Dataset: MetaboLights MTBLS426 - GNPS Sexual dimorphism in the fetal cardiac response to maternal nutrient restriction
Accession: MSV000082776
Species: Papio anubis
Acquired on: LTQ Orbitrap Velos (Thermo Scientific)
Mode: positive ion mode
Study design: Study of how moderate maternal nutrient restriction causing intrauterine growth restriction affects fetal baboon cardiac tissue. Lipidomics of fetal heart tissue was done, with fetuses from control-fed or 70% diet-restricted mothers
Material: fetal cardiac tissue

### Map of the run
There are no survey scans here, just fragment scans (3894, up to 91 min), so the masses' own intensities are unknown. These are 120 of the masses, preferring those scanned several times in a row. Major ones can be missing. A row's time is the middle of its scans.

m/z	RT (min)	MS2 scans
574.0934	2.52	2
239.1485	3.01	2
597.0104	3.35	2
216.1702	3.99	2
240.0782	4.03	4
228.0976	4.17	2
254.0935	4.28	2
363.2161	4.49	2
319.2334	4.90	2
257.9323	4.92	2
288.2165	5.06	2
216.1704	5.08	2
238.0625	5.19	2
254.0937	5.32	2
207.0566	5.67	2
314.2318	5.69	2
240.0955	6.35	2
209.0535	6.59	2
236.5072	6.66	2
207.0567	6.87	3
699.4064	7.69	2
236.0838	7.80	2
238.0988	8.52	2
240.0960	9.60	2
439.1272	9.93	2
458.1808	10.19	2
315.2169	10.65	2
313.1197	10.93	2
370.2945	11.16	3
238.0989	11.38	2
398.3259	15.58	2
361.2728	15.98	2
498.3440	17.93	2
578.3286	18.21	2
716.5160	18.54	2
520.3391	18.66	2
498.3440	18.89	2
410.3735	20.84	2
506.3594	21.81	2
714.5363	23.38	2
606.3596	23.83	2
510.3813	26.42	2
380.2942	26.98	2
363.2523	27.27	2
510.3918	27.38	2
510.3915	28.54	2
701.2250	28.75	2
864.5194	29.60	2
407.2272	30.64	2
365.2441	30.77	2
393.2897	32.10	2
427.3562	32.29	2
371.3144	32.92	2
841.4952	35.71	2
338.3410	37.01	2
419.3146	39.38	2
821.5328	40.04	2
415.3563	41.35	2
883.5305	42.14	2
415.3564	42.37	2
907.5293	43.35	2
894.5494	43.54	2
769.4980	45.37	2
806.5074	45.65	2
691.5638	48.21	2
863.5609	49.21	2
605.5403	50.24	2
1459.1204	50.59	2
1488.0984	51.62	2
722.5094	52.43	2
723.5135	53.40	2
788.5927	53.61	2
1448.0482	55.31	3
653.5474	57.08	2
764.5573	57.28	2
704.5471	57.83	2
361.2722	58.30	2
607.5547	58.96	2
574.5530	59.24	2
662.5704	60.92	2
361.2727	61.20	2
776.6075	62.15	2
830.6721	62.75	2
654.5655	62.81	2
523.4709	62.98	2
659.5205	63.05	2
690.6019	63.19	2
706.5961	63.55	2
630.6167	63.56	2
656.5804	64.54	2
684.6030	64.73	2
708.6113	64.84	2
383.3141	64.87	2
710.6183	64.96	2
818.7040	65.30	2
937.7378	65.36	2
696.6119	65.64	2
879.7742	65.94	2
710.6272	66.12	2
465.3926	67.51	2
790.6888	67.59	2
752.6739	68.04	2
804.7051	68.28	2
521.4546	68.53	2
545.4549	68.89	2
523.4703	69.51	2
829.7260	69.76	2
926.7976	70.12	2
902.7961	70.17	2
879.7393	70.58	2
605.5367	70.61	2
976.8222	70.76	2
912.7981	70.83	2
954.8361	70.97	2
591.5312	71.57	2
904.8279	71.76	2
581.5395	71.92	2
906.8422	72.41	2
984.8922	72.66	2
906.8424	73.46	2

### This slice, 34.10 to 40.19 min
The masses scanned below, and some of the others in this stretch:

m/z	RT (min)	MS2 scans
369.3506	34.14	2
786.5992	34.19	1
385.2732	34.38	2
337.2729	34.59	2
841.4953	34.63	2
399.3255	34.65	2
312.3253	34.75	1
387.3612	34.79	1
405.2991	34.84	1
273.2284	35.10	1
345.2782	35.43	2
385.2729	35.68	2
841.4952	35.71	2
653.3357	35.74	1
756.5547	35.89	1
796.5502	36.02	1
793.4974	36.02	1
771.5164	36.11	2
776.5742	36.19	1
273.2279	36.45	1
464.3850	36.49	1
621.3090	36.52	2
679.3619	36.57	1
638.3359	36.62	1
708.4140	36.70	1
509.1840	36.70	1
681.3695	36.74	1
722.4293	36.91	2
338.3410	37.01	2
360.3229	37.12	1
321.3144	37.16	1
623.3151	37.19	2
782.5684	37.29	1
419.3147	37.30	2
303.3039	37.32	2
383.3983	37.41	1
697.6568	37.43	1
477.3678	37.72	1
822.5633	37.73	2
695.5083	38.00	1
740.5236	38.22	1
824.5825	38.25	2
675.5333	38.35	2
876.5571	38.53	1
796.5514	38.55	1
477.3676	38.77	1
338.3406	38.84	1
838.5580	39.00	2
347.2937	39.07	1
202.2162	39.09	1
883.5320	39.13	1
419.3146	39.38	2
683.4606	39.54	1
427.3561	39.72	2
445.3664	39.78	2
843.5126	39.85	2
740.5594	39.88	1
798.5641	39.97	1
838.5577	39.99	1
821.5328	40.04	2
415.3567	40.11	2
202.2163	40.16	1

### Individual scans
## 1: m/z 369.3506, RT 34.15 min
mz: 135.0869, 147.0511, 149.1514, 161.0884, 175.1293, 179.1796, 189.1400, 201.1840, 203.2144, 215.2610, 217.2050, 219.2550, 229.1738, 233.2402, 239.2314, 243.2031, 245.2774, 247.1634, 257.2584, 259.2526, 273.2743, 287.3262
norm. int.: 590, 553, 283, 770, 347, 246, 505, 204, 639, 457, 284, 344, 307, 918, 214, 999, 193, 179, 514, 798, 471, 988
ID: Composition C27H45+; not identified further. A better scan would help confirm this. Some main peaks are unassigned, so the spectrum may be mixed.

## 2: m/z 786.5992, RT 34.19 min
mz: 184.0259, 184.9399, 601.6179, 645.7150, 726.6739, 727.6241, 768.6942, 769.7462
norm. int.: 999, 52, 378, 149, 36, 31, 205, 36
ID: Best ion formula, uncertain: C44H85NO8P+.

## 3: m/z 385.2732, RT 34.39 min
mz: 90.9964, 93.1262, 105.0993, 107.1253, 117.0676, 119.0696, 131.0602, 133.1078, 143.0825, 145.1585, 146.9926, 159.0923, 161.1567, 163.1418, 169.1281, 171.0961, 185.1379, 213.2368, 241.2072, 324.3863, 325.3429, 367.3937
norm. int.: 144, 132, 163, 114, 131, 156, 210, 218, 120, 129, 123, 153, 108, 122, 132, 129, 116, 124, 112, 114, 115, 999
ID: Composition C25H37O3+; not identified further. A better scan would help confirm this. Some main peaks are unassigned, so the spectrum may be mixed.

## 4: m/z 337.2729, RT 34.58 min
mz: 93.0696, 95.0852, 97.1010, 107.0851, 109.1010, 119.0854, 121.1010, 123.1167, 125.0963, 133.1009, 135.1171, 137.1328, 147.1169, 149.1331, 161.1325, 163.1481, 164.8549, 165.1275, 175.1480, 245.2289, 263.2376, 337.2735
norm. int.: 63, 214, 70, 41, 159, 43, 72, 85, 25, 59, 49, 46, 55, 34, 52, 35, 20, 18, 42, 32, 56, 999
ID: Likely the lipid MG 18:2 (C21H38O4, [M+H-H2O]+).
Peak assignments:
- 93.0696 C7H9+
- 95.0852 C7H11+
- 97.1010 C7H13+
- 107.0851 C8H11+
- 109.1010 C8H13+
- 119.0854 C9H11+
- 121.1010 C9H13+
- 123.1167 C9H15+
- 125.0963 C8H13O+
- 133.1009 C10H13+
- 135.1171 C10H15+
- 137.1328 C10H17+
- 147.1169 C11H15+
- 149.1331 C11H17+
- 161.1325 C12H17+
- 163.1481 C12H19+
- 165.1275 C11H17O+
- 175.1480 C13H19+
- 263.2376 C18H31O+ loss of C3H6O2
- 337.2735 precursor

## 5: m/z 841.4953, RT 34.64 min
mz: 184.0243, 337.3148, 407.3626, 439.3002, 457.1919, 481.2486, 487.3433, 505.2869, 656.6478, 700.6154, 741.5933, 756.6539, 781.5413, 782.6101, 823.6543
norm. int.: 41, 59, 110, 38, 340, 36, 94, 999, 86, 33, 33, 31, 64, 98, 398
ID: Best ion formula, uncertain: C46H75NaO10P+.
Peak assignments:
- 505.2869 C23H47NaO8P+

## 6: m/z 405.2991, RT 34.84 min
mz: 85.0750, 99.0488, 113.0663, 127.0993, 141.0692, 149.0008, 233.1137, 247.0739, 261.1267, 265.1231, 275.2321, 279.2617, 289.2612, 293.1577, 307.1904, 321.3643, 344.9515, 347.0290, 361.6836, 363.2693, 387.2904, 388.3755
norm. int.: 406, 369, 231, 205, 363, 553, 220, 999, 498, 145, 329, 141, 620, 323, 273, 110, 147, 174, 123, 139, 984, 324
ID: Best ion formula, uncertain: C25H41O4+. Some main peaks are unassigned, so the spectrum may be mixed.

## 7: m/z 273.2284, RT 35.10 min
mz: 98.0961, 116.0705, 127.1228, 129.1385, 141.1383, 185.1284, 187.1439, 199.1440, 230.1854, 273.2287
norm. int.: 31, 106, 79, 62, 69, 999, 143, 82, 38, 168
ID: Likely formula C13H28N4O2 ([M+H]+, ion C13H29N4O2+).
Peak assignments:
- 116.0705 C5H10NO2+
- 127.1228 C7H15N2+
- 129.1385 C7H17N2+
- 141.1383 C8H17N2+
- 185.1284 C9H17N2O2+ loss of C4H12N2
- 187.1439 C9H19N2O2+ loss of C4H10N2
- 199.1440 C10H19N2O2+ loss of C3H10N2
- 273.2287 precursor

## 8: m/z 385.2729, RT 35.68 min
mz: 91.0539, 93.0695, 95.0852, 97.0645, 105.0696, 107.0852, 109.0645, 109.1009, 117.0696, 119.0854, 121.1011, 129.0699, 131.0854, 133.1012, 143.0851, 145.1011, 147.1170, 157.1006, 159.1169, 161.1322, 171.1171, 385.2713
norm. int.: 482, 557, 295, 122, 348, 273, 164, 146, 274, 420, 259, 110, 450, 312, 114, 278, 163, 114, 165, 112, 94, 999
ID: Composition C25H37O3+; not identified further.
Peak assignments:
- 91.0539 C7H7+
- 93.0695 C7H9+
- 95.0852 C7H11+
- 97.0645 C6H9O+
- 105.0696 C8H9+
- 107.0852 C8H11+
- 109.0645 C7H9O+
- 109.1009 C8H13+
- 117.0696 C9H9+
- 119.0854 C9H11+
- 121.1011 C9H13+
- 129.0699 C10H9+
- 131.0854 C10H11+
- 133.1012 C10H13+
- 143.0851 C11H11+
- 145.1011 C11H13+
- 147.1170 C11H15+
- 157.1006 C12H13+
- 159.1169 C12H15+
- 161.1322 C12H17+
- 171.1171 C13H15+
- 385.2713 precursor

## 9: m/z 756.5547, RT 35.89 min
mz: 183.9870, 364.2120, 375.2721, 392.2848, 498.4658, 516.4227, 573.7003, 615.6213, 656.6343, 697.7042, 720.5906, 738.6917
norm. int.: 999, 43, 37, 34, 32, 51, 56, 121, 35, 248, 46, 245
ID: Tentative formulas, best first: C42H79NO8P+, score 0.09.

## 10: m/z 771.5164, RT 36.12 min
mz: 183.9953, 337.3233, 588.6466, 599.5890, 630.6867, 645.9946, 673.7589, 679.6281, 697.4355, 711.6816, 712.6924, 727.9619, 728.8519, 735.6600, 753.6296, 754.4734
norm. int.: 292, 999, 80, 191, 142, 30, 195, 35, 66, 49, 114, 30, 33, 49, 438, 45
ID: Composition C42H76O10P+; not identified further. A better scan would help confirm this. Some main peaks are unassigned, so the spectrum may be mixed.

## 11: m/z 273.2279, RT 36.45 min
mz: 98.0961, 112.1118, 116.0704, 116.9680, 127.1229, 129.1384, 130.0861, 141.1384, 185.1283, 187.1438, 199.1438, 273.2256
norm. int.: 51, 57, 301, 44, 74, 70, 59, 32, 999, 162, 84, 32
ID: Likely formula C13H28N4O2 ([M+H]+, ion C13H29N4O2+).
Peak assignments:
- 98.0961 C6H12N+
- 112.1118 C7H14N+
- 116.0704 C5H10NO2+
- 127.1229 C7H15N2+
- 129.1384 C7H17N2+
- 130.0861 C6H12NO2+
- 185.1283 C9H17N2O2+ loss of C4H12N2
- 187.1438 C9H19N2O2+ loss of C4H10N2
- 199.1438 C10H19N2O2+ loss of C3H10N2
- 273.2256 precursor

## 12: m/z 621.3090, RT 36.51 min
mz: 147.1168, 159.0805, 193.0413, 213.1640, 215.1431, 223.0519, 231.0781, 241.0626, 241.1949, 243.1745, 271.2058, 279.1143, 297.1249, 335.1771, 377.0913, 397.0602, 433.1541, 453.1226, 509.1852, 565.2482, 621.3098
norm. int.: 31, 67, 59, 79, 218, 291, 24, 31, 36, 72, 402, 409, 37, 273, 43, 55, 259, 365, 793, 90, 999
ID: Likely formula C33H50O7P2 ([M+H]+, ion C33H51O7P2+). Likely class: Benzene and substituted derivatives.
Peak assignments:
- 159.0805 C11H11O+
- 213.1640 C16H21+
- 215.1431 C15H19O+
- 223.0519 C11H12O3P+
- 241.1949 C18H25+
- 243.1745 C17H23O+
- 271.2058 C19H27O+
- 279.1143 C15H20O3P+
- 297.1249 C15H22O4P+
- 335.1771 C19H28O3P+
- 377.0913 C15H23O7P2+
- 397.0602 C17H19O7P2+
- 433.1541 C19H31O7P2+
- 453.1226 C21H27O7P2+
- 509.1852 C25H35O7P2+
- 565.2482 C29H43O7P2+ loss of C4H8
- 621.3098 precursor

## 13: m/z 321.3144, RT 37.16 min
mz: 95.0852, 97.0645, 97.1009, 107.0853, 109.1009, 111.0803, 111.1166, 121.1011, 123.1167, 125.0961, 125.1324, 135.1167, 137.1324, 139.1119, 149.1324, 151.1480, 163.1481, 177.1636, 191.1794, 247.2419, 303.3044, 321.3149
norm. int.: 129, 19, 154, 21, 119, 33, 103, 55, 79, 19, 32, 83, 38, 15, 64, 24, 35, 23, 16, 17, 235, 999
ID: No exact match. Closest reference: Lactobacillic acid, CCCCCCC1CC1CCCCCCCCCC(=O)O ([M+H-H2O]+ 279.2682), shifted by +42.0470 (+C3H6). That gives C22H41O+.
Peak assignments:
- 95.0852 C7H11+
- 97.0645 C6H9O+
- 97.1009 C7H13+
- 107.0853 C8H11+
- 109.1009 C8H13+
- 111.0803 C7H11O+
- 111.1166 C8H15+
- 121.1011 C9H13+
- 123.1167 C9H15+
- 125.0961 C8H13O+
- 125.1324 C9H17+
- 135.1167 C10H15+
- 137.1324 C10H17+
- 139.1119 C9H15O+
- 149.1324 C11H17+
- 151.1480 C11H19+
- 163.1481 C12H19+
- 177.1636 C13H21+
- 191.1794 C14H23+
- 247.2419 C18H31+ loss of C4H10O
- 303.3044 C22H39+ loss of H2O
- 321.3149 precursor

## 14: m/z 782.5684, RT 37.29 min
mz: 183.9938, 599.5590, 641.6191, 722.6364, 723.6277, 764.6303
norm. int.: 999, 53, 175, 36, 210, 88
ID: Likely the lipid PC 36:4 (C44H80NO8P, [M+H]+). A better scan would help confirm this.
Peak assignments:
- 599.5590 C37H75O5+

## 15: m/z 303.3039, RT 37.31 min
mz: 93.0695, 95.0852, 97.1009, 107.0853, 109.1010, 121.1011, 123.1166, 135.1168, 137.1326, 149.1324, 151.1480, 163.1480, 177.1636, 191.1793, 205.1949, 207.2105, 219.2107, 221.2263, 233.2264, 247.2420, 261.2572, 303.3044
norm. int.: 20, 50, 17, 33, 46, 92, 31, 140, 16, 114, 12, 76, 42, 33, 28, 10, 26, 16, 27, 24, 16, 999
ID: Composition C22H39+; not identified further.
Peak assignments:
- 93.0695 C7H9+
- 95.0852 C7H11+
- 97.1009 C7H13+
- 107.0853 C8H11+
- 109.1010 C8H13+
- 121.1011 C9H13+
- 123.1166 C9H15+
- 135.1168 C10H15+
- 137.1326 C10H17+
- 149.1324 C11H17+
- 151.1480 C11H19+
- 163.1480 C12H19+
- 177.1636 C13H21+
- 191.1793 C14H23+
- 205.1949 C15H25+ loss of C7H14
- 207.2105 C15H27+ loss of C7H12
- 219.2107 C16H27+ loss of C6H12
- 221.2263 C16H29+ loss of C6H10
- 233.2264 C17H29+ loss of C5H10
- 247.2420 C18H31+ loss of C4H8
- 261.2572 C19H33+ loss of C3H6
- 303.3044 precursor

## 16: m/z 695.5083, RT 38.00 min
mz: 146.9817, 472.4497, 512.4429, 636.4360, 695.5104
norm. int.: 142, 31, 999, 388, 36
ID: Lipid SM 32:2;O2 (C37H73N2O6P, [M+Na]+); chains and positions are not fixed.
Peak assignments:
- 146.9817 C2H5NaO4P+
- 512.4429 C32H59NNaO2+
- 636.4360 C34H64NNaO6P+ loss of C3H9N
- 695.5104 precursor

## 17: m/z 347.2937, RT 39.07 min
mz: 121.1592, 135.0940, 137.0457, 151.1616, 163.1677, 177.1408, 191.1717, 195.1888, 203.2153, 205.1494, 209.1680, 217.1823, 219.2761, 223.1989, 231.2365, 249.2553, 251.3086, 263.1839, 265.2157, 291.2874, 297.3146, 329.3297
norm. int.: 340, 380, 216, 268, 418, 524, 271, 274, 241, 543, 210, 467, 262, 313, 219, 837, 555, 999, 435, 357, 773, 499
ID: Composition C23H39O2+; not identified further. A better scan would help confirm this. Some main peaks are unassigned, so the spectrum may be mixed.

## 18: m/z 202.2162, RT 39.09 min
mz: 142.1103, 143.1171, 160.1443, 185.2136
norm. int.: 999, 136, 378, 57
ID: Best ion formula, uncertain: C12H28NO+. Some main peaks are unassigned, so the spectrum may be mixed.

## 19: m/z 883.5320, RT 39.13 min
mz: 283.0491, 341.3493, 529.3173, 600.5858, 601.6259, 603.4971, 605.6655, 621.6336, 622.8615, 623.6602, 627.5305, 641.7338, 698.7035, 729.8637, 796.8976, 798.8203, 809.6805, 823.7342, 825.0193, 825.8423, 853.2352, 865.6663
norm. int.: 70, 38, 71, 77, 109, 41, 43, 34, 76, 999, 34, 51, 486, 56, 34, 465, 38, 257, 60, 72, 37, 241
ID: Best ion formula, uncertain: C47H80O13P+. This ion alone may not settle the call. Some main peaks are unassigned, so the spectrum may be mixed.

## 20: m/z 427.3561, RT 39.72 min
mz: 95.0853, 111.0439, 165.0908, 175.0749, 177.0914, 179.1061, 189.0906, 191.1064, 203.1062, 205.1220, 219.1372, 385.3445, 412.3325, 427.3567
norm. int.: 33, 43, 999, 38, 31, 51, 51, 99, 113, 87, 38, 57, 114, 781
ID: Composition C29H47O2+; not identified further. This ion alone may not settle the call.
Peak assignments:
- 111.0439 C6H7O2+
- 165.0908 C10H13O2+
- 179.1061 C11H15O2+
- 189.0906 C12H13O2+
- 191.1064 C12H15O2+
- 203.1062 C13H15O2+
- 205.1220 C13H17O2+
- 385.3445 C27H45O+ loss of C2H2O
- 412.3325 C28H44O2+•
- 427.3567 precursor

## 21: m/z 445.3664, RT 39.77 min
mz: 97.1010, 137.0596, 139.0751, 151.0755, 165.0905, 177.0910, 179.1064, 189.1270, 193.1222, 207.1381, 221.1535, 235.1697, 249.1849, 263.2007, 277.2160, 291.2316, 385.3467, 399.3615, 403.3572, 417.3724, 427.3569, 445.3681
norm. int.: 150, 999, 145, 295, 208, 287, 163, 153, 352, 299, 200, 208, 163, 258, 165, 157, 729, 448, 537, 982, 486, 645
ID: Composition C29H49O3+; not identified further.
Peak assignments:
- 97.1010 C7H13+
- 137.0596 C8H9O2+
- 139.0751 C8H11O2+
- 151.0755 C9H11O2+
- 165.0905 C10H13O2+
- 177.0910 C11H13O2+
- 179.1064 C11H15O2+
- 189.1270 C13H17O+
- 193.1222 C12H17O2+
- 207.1381 C13H19O2+
- 221.1535 C14H21O2+
- 235.1697 C15H23O2+
- 249.1849 C16H25O2+
- 263.2007 C17H27O2+
- 277.2160 C18H29O2+
- 291.2316 C19H31O2+
- 385.3467 C27H45O+ loss of C2H4O2
- 399.3615 C28H47O+ loss of CH2O2
- 403.3572 C27H47O2+ loss of C2H2O
- 417.3724 C28H49O2+ loss of CO
- 427.3569 C29H47O2+ loss of H2O
- 445.3681 precursor

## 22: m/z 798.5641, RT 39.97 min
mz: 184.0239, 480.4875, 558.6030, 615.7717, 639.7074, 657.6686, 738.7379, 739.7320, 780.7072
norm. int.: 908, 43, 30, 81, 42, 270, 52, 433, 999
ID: Best ion formula, uncertain: C44H81NO9P+. This ion alone may not settle the call. Some main peaks are unassigned, so the spectrum may be mixed.

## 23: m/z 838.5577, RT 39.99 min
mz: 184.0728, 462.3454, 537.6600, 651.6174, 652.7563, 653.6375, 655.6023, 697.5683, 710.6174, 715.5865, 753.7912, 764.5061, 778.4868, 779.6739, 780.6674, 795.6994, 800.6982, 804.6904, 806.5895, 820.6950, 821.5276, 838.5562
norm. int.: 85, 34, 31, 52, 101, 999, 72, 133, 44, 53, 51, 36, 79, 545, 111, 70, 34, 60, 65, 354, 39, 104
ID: Best ion formula, uncertain: C46H81NO10P+. This ion alone may not settle the call. Some main peaks are unassigned, so the spectrum may be mixed.

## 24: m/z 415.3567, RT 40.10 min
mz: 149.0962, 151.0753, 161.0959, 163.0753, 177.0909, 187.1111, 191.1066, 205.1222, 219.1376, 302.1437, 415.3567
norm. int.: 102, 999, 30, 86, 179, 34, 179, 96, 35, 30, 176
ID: Composition C28H47O2+; not identified further.
Peak assignments:
- 149.0962 C10H13O+
- 151.0753 C9H11O2+
- 163.0753 C10H11O2+
- 177.0909 C11H13O2+
- 191.1066 C12H15O2+
- 205.1222 C13H17O2+
- 415.3567 precursor

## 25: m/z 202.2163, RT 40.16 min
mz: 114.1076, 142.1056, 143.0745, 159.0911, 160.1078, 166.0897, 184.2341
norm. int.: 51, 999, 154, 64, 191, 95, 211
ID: Best ion formula, uncertain: C12H28NO+. Some main peaks are unassigned, so the spectrum may be mixed.

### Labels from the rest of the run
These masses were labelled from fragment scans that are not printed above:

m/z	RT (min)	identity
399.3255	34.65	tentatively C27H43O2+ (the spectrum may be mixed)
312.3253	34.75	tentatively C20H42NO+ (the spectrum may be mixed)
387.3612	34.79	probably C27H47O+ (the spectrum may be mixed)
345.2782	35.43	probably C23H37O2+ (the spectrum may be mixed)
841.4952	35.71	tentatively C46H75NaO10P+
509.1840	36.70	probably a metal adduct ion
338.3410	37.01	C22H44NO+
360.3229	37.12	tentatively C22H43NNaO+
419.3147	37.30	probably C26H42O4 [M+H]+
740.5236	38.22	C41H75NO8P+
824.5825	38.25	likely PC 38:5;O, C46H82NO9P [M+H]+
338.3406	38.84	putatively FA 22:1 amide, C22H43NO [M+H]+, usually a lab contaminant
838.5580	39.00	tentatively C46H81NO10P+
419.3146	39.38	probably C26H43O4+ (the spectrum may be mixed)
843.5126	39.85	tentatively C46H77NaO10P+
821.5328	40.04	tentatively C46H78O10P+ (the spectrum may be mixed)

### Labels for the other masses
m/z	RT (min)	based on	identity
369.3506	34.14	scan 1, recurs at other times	probably C27H45+ (the spectrum may be mixed) (perhaps background, or a peak's tail)
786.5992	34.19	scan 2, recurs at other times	tentatively C44H85NO8P+ (perhaps background, or a peak's tail)
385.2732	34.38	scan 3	probably C25H37O3+ (the spectrum may be mixed)
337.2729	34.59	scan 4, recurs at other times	likely MG 18:2, C21H38O4 [M+H-H2O]+ (perhaps background, or a peak's tail)
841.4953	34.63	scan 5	tentatively C46H75NaO10P+
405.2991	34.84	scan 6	tentatively C25H41O4+ (the spectrum may be mixed)
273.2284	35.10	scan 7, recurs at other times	probably C13H28N4O2 [M+H]+ (perhaps background, or a peak's tail)
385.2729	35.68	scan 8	C25H37O3+
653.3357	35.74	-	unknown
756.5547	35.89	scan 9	unknown
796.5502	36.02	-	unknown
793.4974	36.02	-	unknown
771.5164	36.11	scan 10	probably C42H76O10P+ (the spectrum may be mixed)
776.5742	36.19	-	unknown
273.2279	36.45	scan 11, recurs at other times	probably C13H28N4O2 [M+H]+ (perhaps background, or a peak's tail)
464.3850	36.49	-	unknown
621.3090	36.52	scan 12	probably C33H50O7P2 [M+H]+
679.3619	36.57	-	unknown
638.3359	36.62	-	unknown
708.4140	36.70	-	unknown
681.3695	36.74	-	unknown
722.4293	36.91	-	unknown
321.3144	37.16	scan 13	C22H41O+
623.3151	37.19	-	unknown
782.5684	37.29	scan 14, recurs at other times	likely PC 36:4, C44H80NO8P [M+H]+ (perhaps background, or a peak's tail)
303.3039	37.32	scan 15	C22H39+
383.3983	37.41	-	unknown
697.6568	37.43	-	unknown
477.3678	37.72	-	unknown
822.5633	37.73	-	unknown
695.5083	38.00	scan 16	SM 32:2;O2, C37H73N2O6P [M+Na]+
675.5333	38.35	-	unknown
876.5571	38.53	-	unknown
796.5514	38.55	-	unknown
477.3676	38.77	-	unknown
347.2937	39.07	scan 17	probably C23H39O2+ (the spectrum may be mixed)
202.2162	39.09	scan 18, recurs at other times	tentatively C12H28NO+ (the spectrum may be mixed) (perhaps background, or a peak's tail)
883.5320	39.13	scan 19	tentatively C47H80O13P+ (the spectrum may be mixed)
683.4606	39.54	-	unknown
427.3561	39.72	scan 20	probably C29H47O2+
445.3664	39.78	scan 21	C29H49O3+
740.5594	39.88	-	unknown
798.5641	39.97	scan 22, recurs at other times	tentatively C44H81NO9P+ (the spectrum may be mixed) (perhaps background, or a peak's tail)
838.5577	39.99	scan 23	tentatively C46H81NO10P+ (the spectrum may be mixed)
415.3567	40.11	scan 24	C28H47O2+
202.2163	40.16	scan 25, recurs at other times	tentatively C12H28NO+ (the spectrum may be mixed) (perhaps background, or a peak's tail)